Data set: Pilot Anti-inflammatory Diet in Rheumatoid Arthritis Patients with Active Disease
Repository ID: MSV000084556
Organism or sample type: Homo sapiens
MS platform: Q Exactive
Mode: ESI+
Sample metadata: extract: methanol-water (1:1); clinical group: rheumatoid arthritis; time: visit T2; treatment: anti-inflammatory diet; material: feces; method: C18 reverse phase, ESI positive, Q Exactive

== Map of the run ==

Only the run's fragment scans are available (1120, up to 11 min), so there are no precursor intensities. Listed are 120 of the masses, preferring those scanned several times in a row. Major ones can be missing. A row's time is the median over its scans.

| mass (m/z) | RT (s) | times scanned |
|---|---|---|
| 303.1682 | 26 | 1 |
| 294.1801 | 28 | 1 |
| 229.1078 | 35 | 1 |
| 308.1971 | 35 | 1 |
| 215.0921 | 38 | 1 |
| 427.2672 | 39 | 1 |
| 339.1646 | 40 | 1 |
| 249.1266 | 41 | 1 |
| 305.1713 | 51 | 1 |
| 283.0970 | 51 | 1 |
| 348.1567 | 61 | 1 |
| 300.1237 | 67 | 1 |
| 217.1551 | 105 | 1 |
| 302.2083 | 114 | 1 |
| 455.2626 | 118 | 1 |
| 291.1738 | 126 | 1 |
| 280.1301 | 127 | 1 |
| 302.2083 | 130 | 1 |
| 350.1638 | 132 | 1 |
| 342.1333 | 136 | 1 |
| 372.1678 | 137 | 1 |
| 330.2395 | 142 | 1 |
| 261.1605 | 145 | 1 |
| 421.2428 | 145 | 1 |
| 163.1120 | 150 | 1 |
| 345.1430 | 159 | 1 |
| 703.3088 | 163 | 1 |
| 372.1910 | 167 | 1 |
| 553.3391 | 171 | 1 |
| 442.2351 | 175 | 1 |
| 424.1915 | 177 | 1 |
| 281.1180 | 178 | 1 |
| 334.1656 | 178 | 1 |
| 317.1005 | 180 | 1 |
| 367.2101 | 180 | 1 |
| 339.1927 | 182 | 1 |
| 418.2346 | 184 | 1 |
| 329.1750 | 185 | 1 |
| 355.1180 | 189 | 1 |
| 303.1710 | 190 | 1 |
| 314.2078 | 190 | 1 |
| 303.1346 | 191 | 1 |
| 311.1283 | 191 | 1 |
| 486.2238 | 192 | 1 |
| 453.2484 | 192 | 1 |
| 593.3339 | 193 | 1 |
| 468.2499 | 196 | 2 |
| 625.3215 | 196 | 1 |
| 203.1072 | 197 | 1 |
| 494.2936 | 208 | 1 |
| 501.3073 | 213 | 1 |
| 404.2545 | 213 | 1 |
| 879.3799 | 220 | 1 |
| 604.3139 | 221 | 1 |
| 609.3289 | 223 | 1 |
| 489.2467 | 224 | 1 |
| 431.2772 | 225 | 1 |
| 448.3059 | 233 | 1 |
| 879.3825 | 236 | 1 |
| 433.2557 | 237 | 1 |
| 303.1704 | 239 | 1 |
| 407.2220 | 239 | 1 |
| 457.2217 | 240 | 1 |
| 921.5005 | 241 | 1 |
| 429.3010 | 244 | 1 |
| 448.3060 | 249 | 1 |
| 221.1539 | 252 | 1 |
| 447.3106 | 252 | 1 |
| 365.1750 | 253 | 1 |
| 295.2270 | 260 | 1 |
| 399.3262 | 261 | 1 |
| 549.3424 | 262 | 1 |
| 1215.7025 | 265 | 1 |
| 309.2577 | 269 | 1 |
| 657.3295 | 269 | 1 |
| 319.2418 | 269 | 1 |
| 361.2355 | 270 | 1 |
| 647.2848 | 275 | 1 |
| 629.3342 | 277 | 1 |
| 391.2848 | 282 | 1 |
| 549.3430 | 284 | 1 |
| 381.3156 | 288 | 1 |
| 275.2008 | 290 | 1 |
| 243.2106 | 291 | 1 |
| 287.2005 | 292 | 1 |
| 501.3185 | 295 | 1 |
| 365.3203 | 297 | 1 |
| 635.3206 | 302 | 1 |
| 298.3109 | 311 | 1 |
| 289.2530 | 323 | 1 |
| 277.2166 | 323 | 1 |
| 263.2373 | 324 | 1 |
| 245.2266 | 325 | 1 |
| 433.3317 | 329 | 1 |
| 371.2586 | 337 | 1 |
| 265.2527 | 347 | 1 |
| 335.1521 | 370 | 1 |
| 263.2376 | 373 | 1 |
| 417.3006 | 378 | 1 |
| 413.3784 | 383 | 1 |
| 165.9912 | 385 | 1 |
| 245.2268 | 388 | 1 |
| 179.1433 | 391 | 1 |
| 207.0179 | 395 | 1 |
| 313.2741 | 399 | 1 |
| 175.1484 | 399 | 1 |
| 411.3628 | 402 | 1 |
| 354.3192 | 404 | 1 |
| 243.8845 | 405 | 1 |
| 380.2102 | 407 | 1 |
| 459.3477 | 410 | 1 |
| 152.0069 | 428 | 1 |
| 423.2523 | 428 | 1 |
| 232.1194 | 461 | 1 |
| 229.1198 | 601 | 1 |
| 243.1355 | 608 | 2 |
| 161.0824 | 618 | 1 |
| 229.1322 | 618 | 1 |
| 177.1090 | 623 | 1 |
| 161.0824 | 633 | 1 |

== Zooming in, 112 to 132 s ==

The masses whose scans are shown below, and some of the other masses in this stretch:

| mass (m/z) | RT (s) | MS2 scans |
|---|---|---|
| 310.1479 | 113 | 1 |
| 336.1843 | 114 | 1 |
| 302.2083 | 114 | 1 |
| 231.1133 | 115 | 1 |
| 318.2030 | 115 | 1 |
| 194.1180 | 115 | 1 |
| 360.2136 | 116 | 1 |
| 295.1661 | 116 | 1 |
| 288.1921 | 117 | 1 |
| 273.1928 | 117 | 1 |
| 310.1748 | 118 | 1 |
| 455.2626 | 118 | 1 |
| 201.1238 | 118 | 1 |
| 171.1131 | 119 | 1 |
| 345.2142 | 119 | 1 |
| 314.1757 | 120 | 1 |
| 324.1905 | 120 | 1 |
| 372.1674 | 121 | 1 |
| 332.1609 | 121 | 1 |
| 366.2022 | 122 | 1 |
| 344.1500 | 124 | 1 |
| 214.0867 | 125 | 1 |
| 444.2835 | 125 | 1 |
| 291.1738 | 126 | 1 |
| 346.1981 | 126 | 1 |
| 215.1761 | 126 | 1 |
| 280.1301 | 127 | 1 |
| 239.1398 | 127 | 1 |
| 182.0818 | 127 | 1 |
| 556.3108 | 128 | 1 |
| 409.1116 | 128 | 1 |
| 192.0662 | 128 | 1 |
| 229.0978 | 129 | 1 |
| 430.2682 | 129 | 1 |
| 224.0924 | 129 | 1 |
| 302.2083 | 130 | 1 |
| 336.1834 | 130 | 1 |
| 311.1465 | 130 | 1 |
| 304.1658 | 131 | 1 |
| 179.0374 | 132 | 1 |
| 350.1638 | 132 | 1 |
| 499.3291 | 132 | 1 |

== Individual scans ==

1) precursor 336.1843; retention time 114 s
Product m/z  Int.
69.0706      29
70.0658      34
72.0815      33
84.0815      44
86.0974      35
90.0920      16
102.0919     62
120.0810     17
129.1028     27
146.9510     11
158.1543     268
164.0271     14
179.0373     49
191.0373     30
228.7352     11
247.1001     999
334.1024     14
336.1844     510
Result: Putatively Hydroxychloroquine (C18H26ClN3O, [M+H]+): CCN(CCO)CCCC(C)Nc1ccnc2cc(Cl)ccc12. Compound class: Organoheterocyclic compounds > Quinolines and derivatives.
Fragment ions:
336.1844 C18H27ClN3O+ precursor
247.1001 C14H16ClN2+ from *CCCC(C)Nc1ccnc2cc(Cl)ccc12
191.0373 C10H8ClN2+
179.0373 C9H8ClN2+ from *Nc1ccnc2cc(Cl)ccc12
164.0271 C9H7ClN+ from *c1ccnc2cc(Cl)ccc12
158.1543 C9H20NO+ from *C(C)CCCN(CC)CCO
102.0919 C5H12NO+ from *CN(CC)CCO
90.0920 C4H12NO+ from *N(CC)CCO
84.0815 C5H10N+
69.0706 C5H9+

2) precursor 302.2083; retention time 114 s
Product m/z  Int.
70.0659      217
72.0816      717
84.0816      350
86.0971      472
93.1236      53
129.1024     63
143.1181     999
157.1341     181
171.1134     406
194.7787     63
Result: C14H28N3O4+; most likely C14H27N3O4 as [M+H]+. No structure assigned.
Candidates for C14H27N3O4 [M+H]+, with the chance of each:
Ala-Val-Ile, CCC(C)C(NC(=O)C(NC(=O)C(C)N)C(C)C)C(=O)O 0.18
Ala-Val-Leu, CC(C)CC(NC(=O)C(NC(=O)C(C)N)C(C)C)C(=O)O 0.12
none of these 0.70
Fragment ions:
171.1134 C8H15N2O2+
157.1341 C8H17N2O+
143.1181 C7H15N2O+
129.1024 C6H13N2O+
86.0971 C5H12N+
84.0816 C5H10N+
72.0816 C4H10N+
70.0659 C4H8N+

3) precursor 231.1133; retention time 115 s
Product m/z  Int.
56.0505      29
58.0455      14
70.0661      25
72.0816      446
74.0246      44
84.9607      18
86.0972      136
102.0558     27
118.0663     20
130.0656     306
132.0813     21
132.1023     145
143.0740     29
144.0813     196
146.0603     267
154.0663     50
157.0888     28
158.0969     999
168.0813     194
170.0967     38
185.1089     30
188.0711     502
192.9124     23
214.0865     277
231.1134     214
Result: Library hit: Tetrahydroharman-3-carboxylic acid; C13H14N2O2; [M+H]+; CC1NC(C(=O)O)Cc2c1[nH]c1ccccc21. Compound class: Alkaloids and derivatives / Harmala alkaloids.
Fragment ions:
231.1134 C13H15N2O2+ precursor
214.0865 C13H12NO2+ (NH3 lost)
188.0711 C11H10NO2+ (C2H5N lost)
185.1089 C12H13N2+ (CH2O2 lost)
170.0967 C12H12N+ (CH3NO2 lost)
168.0813 C12H10N+ (CH5NO2 lost)
158.0969 C11H12N+ (C2H3NO2 lost)
154.0663 C11H8N+ (C2H7NO2 lost)
146.0603 C9H8NO+ (C4H7NO lost)
144.0813 C10H10N+ (C3H5NO2 lost)
132.0813 C9H10N+ (C4H5NO2 lost)
130.0656 C9H8N+ indolylmethyl (quinolinium)
118.0663 C8H8N+
102.0558 C4H8NO2+
74.0246 C2H4NO2+
56.0505 C3H6N+

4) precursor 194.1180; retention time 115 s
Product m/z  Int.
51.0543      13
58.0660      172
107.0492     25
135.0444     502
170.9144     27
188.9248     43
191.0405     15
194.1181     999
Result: Tentatively (4-carboxyphenyl)methyl-trimethylazanium, C[N+](C)(C)Cc1ccc(C(=O)O)cc1 (C11H16NO2, [M]+).
Candidates for C11H16NO2 [M]+, with the chance of each:
(4-carboxyphenyl)methyl-trimethylazanium, C[N+](C)(C)Cc1ccc(C(=O)O)cc1 0.57
(3-carboxyphenyl)methyl-trimethylazanium, C[N+](C)(C)Cc1cccc(C(=O)O)c1 0.06
none of these 0.37
Fragment ions:
194.1181 C11H16NO2+ precursor
135.0444 C8H7O2+ (C3H9N lost)
107.0492 C7H7O+ (C4H9NO lost)
58.0660 C3H8N+

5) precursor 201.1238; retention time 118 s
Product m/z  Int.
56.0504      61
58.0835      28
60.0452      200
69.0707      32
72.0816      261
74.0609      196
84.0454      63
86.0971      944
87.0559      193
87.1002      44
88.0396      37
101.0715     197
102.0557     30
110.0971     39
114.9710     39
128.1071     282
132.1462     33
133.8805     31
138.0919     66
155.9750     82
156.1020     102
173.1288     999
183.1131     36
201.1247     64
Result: Ion formula C9H17N2O3+; adduct and structure open. Class: Carboxylic acids and derivatives.
Fragment ions:
201.1247 C9H17N2O3+ precursor
173.1288 C8H17N2O2+ (CO lost)
156.1020 C8H14NO2+ (CH3NO lost)
138.0919 C8H12NO+ (CH5NO2 lost)
128.1071 C7H14NO+ (C2H3NO2 lost)
101.0715 C4H9N2O+
87.0559 C3H7N2O+
86.0971 C5H12N+
84.0454 C4H6NO+
74.0609 C3H8NO+
72.0816 C4H10N+
60.0452 C2H6NO+
56.0504 C3H6N+

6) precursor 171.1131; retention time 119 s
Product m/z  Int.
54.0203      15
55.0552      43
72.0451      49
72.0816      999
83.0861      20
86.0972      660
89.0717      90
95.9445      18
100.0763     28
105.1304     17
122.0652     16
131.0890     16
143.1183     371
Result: Ion formula C8H15N2O2+; adduct and structure open.
Candidates for C8H14N2O2 [M+H]+, with the chance of each:
2-methyl-5-propan-2-yl-2,5-dihydropyrazine-3,6-diol, CC1N=C(O)C(C(C)C)N=C1O 0.22
3-(2-methylpropyl)piperazine-2,5-dione, CC(C)CC1NC(=O)CNC1=O 0.04
none of these 0.74
Fragment ions:
143.1183 C7H15N2O+ (CO lost)
89.0717 C3H9N2O+ (C5H6O lost)
86.0972 C5H12N+ (C3H3NO2 lost)
72.0816 C4H10N+ (C4H5NO2 lost)
72.0451 C3H6NO+ (C5H9NO lost)
55.0552 C4H7+

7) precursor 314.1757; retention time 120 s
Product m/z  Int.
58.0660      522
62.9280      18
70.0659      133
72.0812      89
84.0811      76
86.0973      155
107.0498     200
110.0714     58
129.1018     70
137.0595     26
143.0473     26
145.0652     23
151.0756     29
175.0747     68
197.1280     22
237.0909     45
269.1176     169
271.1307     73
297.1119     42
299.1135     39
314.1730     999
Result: Neutral losses: C2H7N to 269.1176. By mass alone: 110.0714 C5H8N3+, 107.0498 C7H7O+, 86.0973 C5H12N+, 84.0811 C5H10N+, 72.0812 C4H10N+, 70.0659 C4H8N+. Often a marker: 86.0973 (leucine or isoleucine immonium), 70.0659 (proline immonium); isomers are possible.

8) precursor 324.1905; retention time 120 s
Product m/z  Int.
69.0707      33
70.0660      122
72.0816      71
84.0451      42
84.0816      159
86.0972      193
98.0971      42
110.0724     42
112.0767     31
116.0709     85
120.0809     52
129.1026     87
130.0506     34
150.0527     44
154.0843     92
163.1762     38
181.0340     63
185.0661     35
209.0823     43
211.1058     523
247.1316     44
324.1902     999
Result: C14H27N3NaO4+; most likely C14H27N3O4 as [M+Na]+. No structure assigned.
Fragment ions:
324.1902 C14H27N3NaO4+ precursor
247.1316 C13H20NaO3+ (CH7N3O lost)
211.1058 C8H16N2NaO3+
154.0843 C6H13NNaO2+
150.0527 C6H9NNaO2+
130.0506 C5H8NO3+
129.1026 C6H13N2O+
120.0809 C8H10N+
116.0709 C5H10NO2+
112.0767 C6H10NO+
110.0724 C5H8N3+
98.0971 C6H12N+
86.0972 C5H12N+
84.0816 C5H10N+
84.0451 C4H6NO+
72.0816 C4H10N+
70.0660 C4H8N+
69.0707 C5H9+

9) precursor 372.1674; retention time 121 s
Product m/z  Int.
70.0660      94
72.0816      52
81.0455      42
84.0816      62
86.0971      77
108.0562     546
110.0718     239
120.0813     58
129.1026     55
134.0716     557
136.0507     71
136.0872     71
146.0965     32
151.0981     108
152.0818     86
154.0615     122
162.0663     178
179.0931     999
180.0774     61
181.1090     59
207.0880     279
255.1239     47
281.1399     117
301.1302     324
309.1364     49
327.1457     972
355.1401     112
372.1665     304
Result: Tentative composition C18H22N5O4+.
Fragment ions:
372.1665 C18H22N5O4+ precursor
355.1401 C18H19N4O4+ (NH3 lost)
327.1457 C17H19N4O3+ (CH3NO lost)
309.1364 C17H17N4O2+ (CH5NO2 lost)
301.1302 C15H17N4O3+ (C3H5NO lost)
281.1399 C16H17N4O+ (C2H5NO3 lost)
255.1239 C14H15N4O+
207.0880 C9H11N4O2+
181.1090 C8H13N4O+
180.0774 C8H10N3O2+
179.0931 C8H11N4O+
162.0663 C8H8N3O+
154.0615 C6H8N3O2+
152.0818 C7H10N3O+
151.0981 C7H11N4+
136.0872 C7H10N3+
136.0507 C6H6N3O+
134.0716 C7H8N3+
129.1026 C6H13N2O+
120.0813 C8H10N+
110.0718 C5H8N3+
108.0562 C5H6N3+
86.0971 C5H12N+
84.0816 C5H10N+
81.0455 C4H5N2+
72.0816 C4H10N+
70.0660 C4H8N+

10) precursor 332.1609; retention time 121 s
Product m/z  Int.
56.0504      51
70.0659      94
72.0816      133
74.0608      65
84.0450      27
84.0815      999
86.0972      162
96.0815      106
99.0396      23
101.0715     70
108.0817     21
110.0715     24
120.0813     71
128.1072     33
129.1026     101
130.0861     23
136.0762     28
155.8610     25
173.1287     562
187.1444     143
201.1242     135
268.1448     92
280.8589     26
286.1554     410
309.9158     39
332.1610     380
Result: Formula only (level 4): C17H21N3O4, [M+H]+.
Fragment ions:
332.1610 C17H22N3O4+ precursor
286.1554 C16H20N3O2+ (CH2O2 lost)
268.1448 C16H18N3O+ (CH2O2 + H2O lost)
201.1242 C9H17N2O3+
173.1287 C8H17N2O2+
129.1026 C6H13N2O+
120.0813 C8H10N+
101.0715 C4H9N2O+
96.0815 C6H10N+
86.0972 C5H12N+
84.0815 C5H10N+
74.0608 C3H8NO+
72.0816 C4H10N+
70.0659 C4H8N+
56.0504 C3H6N+

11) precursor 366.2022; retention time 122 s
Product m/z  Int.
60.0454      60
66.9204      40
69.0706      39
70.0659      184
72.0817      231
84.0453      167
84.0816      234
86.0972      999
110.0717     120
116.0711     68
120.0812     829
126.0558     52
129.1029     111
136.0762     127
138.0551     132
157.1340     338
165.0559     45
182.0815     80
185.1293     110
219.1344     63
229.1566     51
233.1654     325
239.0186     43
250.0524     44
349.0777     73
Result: Tentatively Phe-Leu-Ser, CC(C)CC(NC(=O)C(N)Cc1ccccc1)C(=O)NC(CO)C(=O)O or a related isomer (C18H27N3O5, [M+H]+). Class: Polypeptides.
Candidates for C18H27N3O5 [M+H]+, with the chance of each:
Phe-Ile-Ser, CCC(C)C(NC(=O)C(N)Cc1ccccc1)C(=O)NC(CO)C(=O)O 0.17
Phe-Leu-Ser, CC(C)CC(NC(=O)C(N)Cc1ccccc1)C(=O)NC(CO)C(=O)O 0.17
Leu-Phe-Ser, CC(C)CC(N)C(=O)NC(Cc1ccccc1)C(=O)NC(CO)C(=O)O 0.03
none of these 0.63
Fragment ions:
233.1654 C14H21N2O+
219.1344 C9H19N2O4+
185.1293 C9H17N2O2+
182.0815 C9H12NO3+
165.0559 C9H9O3+
157.1340 C8H17N2O+
138.0551 C7H8NO2+
136.0762 C8H10NO+
129.1029 C6H13N2O+
126.0558 C6H8NO2+
120.0812 C8H10N+
116.0711 C5H10NO2+
110.0717 C5H8N3+
86.0972 C5H12N+
84.0816 C5H10N+
84.0453 C4H6NO+
72.0817 C4H10N+
70.0659 C4H8N+
60.0454 C2H6NO+

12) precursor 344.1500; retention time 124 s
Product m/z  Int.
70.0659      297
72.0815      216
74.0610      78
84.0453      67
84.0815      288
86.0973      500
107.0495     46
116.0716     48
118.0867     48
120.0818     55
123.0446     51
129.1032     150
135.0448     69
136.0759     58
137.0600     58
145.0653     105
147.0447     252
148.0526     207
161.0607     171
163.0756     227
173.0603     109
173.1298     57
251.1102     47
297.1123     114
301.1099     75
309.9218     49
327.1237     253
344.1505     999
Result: Tentative composition C19H22NO5+.
Fragment ions:
344.1505 C19H22NO5+ precursor
327.1237 C19H19O5+ (NH3 lost)
297.1123 C18H17O4+ (CH5NO lost)
173.0603 C11H9O2+
163.0756 C10H11O2+
161.0607 C10H9O2+
148.0526 C9H8O2+•
147.0447 C9H7O2+
145.0653 C10H9O+
137.0600 C8H9O2+
136.0759 C8H10NO+
135.0448 C8H7O2+
123.0446 C7H7O2+
120.0818 C8H10N+
118.0867 C5H12NO2+
116.0716 C5H10NO2+
107.0495 C7H7O+
86.0973 C5H12N+
84.0815 C5H10N+
84.0453 C4H6NO+
74.0610 C3H8NO+
72.0815 C4H10N+
70.0659 C4H8N+

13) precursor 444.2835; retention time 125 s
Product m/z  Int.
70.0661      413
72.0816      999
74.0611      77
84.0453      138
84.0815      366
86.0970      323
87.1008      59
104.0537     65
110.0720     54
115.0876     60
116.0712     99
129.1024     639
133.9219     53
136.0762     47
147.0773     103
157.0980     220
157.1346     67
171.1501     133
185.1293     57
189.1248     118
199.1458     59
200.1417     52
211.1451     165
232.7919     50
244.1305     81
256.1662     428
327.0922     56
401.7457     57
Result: Tentative composition C20H38N5O6+.
Fragment ions:
256.1662 C12H22N3O3+
244.1305 C10H18N3O4+
211.1451 C11H19N2O2+
189.1248 C8H17N2O3+
185.1293 C9H17N2O2+
171.1501 C9H19N2O+
157.1346 C8H17N2O+
157.0980 C7H13N2O2+
147.0773 C5H11N2O3+
136.0762 C8H10NO+
129.1024 C6H13N2O+
116.0712 C5H10NO2+
115.0876 C5H11N2O+
110.0720 C5H8N3+
86.0970 C5H12N+
84.0815 C5H10N+
84.0453 C4H6NO+
74.0611 C3H8NO+
72.0816 C4H10N+
70.0661 C4H8N+

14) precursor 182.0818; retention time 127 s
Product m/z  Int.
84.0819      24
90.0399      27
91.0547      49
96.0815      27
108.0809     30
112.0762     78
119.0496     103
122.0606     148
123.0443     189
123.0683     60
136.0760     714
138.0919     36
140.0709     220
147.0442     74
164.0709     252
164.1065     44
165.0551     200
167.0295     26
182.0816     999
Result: Ion formula C9H12NO3+; adduct and structure open. May be an in-source fragment.
Fragment ions:
182.0816 C9H12NO3+ precursor
165.0551 C9H9O3+ (NH3 lost)
164.0709 C9H10NO2+ (H2O lost)
147.0442 C9H7O2+ (H2O + NH3 lost)
140.0709 C7H10NO2+ (C2H2O lost)
138.0919 C8H12NO+ (CO2 lost)
136.0760 C8H10NO+ (CH2O2 lost)
123.0443 C7H7O2+ (C2H5NO lost)
122.0606 C7H8NO+ (C2H4O2 lost)
119.0496 C8H7O+ (CH5NO2 lost)
112.0762 C6H10NO+ (C3H2O2 lost)
108.0809 C7H10N+ (C2H2O3 lost)
91.0547 C7H7+ (C2H5NO3 lost)

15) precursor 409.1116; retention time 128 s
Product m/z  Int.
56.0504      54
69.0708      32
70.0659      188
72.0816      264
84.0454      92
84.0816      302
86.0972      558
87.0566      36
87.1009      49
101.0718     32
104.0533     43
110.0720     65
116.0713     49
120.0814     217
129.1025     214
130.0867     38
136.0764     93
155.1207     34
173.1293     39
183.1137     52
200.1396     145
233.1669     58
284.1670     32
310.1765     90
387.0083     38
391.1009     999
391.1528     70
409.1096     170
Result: Neutral losses: H2O to 391.1009. By mass alone: 136.0764 C8H10NO+, 129.1025 C6H13N2O+, 120.0814 C8H10N+, 110.0720 C5H8N3+, 86.0972 C5H12N+, 84.0816 C5H10N+, 72.0816 C4H10N+, 70.0659 C4H8N+. Often a marker: 120.0814 (phenylalanine immonium), 86.0972 (leucine or isoleucine immonium), 84.0816 (lysine or pipecolate immonium); isomers are possible. Ranked ion formulas (unconfirmed): C16H21N6O3S2+ 0.29.

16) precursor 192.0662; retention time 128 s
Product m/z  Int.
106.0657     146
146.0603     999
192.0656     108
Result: C10H10NO3+; most likely C10H9NO3 as [M+H]+. No structure assigned.
Candidates for C10H9NO3 [M+H]+, with the chance of each:
5-hydroxyindole-3-acetic acid, O=C(O)Cc1c[nH]c2ccc(O)cc12 0.32
none of these 0.68
Fragment ions:
192.0656 C10H10NO3+ precursor
146.0603 C9H8NO+ (CH2O2 lost)
106.0657 C7H8N+ (C3H2O3 lost)

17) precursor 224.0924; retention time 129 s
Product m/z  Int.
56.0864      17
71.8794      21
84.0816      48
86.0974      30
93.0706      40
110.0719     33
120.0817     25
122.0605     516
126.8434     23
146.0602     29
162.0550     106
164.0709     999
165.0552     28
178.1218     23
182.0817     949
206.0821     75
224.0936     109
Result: C11H14NO4+; most likely C11H13NO4 as [M+H]+. No structure assigned. Class: Phenylpropanoic acids.
Candidates for C11H13NO4 [M+H]+, with the chance of each:
3-(3-acetamido-4-hydroxyphenyl)propanoic acid, CC(=O)Nc1cc(CCC(=O)O)ccc1O 0.26
none of these 0.74
Fragment ions:
224.0936 C11H14NO4+ precursor
206.0821 C11H12NO3+ (H2O lost)
182.0817 C9H12NO3+ (C2H2O lost)
164.0709 C9H10NO2+ (C2H4O2 lost)
162.0550 C9H8NO2+ (C2H6O2 lost)
122.0605 C7H8NO+
84.0816 C5H10N+

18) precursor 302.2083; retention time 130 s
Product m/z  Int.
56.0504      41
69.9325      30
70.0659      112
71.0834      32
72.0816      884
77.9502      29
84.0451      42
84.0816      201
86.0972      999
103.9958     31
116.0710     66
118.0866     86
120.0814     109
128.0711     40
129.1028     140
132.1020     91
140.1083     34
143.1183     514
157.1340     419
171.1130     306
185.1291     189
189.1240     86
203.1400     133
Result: C14H28N3O4+; most likely C14H27N3O4 as [M+H]+. No structure assigned.
Candidates for C14H27N3O4 [M+H]+, with the chance of each:
Ala-Val-Ile, CCC(C)C(NC(=O)C(NC(=O)C(C)N)C(C)C)C(=O)O 0.17
Ala-Val-Leu, CC(C)CC(NC(=O)C(NC(=O)C(C)N)C(C)C)C(=O)O 0.12
none of these 0.71
Fragment ions:
203.1400 C9H19N2O3+ (C5H9NO lost)
189.1240 C8H17N2O3+
185.1291 C9H17N2O2+
171.1130 C8H15N2O2+
157.1340 C8H17N2O+
143.1183 C7H15N2O+
132.1020 C6H14NO2+
129.1028 C6H13N2O+
120.0814 C8H10N+
118.0866 C5H12NO2+
116.0710 C5H10NO2+
86.0972 C5H12N+
84.0816 C5H10N+
84.0451 C4H6NO+
72.0816 C4H10N+
70.0659 C4H8N+
56.0504 C3H6N+

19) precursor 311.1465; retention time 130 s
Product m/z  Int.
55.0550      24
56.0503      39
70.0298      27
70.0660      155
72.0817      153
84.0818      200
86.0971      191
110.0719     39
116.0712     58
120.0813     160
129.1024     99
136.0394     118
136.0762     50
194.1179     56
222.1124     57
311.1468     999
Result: By mass alone: 136.0762 C8H10NO+, 129.1024 C6H13N2O+, 120.0813 C8H10N+, 116.0712 C5H10NO2+, 110.0719 C5H8N3+, 86.0971 C5H12N+, 70.0660 C4H8N+, 55.0550 C4H7+. Often a marker: 136.0762 (tyrosine immonium), 120.0813 (phenylalanine immonium), 110.0719 (histidine immonium); isomers are possible.

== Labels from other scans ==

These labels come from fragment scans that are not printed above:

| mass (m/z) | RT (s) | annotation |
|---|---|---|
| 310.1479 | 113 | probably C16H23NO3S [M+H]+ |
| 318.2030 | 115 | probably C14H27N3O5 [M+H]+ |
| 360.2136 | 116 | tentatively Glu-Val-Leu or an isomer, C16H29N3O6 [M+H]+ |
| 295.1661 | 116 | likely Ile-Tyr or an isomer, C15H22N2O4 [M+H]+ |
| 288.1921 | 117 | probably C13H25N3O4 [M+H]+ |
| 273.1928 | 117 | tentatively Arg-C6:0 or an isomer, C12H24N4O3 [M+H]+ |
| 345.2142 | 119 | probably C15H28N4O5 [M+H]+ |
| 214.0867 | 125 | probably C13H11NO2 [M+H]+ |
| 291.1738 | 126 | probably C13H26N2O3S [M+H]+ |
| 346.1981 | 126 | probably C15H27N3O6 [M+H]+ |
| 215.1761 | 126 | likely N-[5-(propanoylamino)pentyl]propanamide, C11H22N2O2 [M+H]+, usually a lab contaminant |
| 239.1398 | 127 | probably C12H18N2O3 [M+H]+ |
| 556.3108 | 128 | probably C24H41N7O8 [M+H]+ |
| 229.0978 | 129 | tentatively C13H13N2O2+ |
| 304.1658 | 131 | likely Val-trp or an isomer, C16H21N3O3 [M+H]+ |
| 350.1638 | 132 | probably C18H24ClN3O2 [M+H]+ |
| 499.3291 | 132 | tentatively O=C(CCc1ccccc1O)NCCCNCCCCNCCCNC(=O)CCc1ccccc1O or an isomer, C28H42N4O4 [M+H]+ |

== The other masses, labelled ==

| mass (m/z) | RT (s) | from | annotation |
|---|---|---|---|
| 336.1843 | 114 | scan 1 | putatively Hydroxychloroquine, C18H26ClN3O [M+H]+ |
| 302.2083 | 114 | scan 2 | probably C14H27N3O4 [M+H]+ |
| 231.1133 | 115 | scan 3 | putatively Tetrahydroharman-3-carboxylic acid, C13H14N2O2 [M+H]+ |
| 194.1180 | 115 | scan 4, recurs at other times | tentatively (4-carboxyphenyl)methyl-trimethylazanium, C11H16NO2 [M]+, usually a lab contaminant (perhaps background, or a peak's tail) |
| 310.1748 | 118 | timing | probably [M+Na]+ of the molecule that gives 288.1921 (C13H25N3O4) |
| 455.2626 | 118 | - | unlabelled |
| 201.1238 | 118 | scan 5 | C9H17N2O3+ |
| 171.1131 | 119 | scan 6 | C8H15N2O2+ |
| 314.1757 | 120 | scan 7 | unlabelled |
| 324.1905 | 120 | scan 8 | probably C14H27N3O4 [M+Na]+ |
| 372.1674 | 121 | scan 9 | tentatively C18H22N5O4+ |
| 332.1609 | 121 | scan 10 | probably C17H21N3O4 [M+H]+ |
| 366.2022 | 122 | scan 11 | tentatively Phe-Leu-Ser or an isomer, C18H27N3O5 [M+H]+ |
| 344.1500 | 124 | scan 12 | tentatively C19H22NO5+ |
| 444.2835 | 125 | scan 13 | tentatively C20H38N5O6+ |
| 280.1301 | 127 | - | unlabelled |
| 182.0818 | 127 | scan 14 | C9H12NO3+ |
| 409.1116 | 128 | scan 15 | unlabelled |
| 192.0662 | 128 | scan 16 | probably C10H9NO3 [M+H]+ |
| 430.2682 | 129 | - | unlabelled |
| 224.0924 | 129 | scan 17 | probably C11H13NO4 [M+H]+ |
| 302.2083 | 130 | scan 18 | probably C14H27N3O4 [M+H]+ |
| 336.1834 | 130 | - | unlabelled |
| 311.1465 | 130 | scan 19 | unlabelled |
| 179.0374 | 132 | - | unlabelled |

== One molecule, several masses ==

- At 117 s, 2 masses probably come from one molecule, C13H25N3O4: 288.1921 [M+H]+ and 310.1748 [M+Na]+.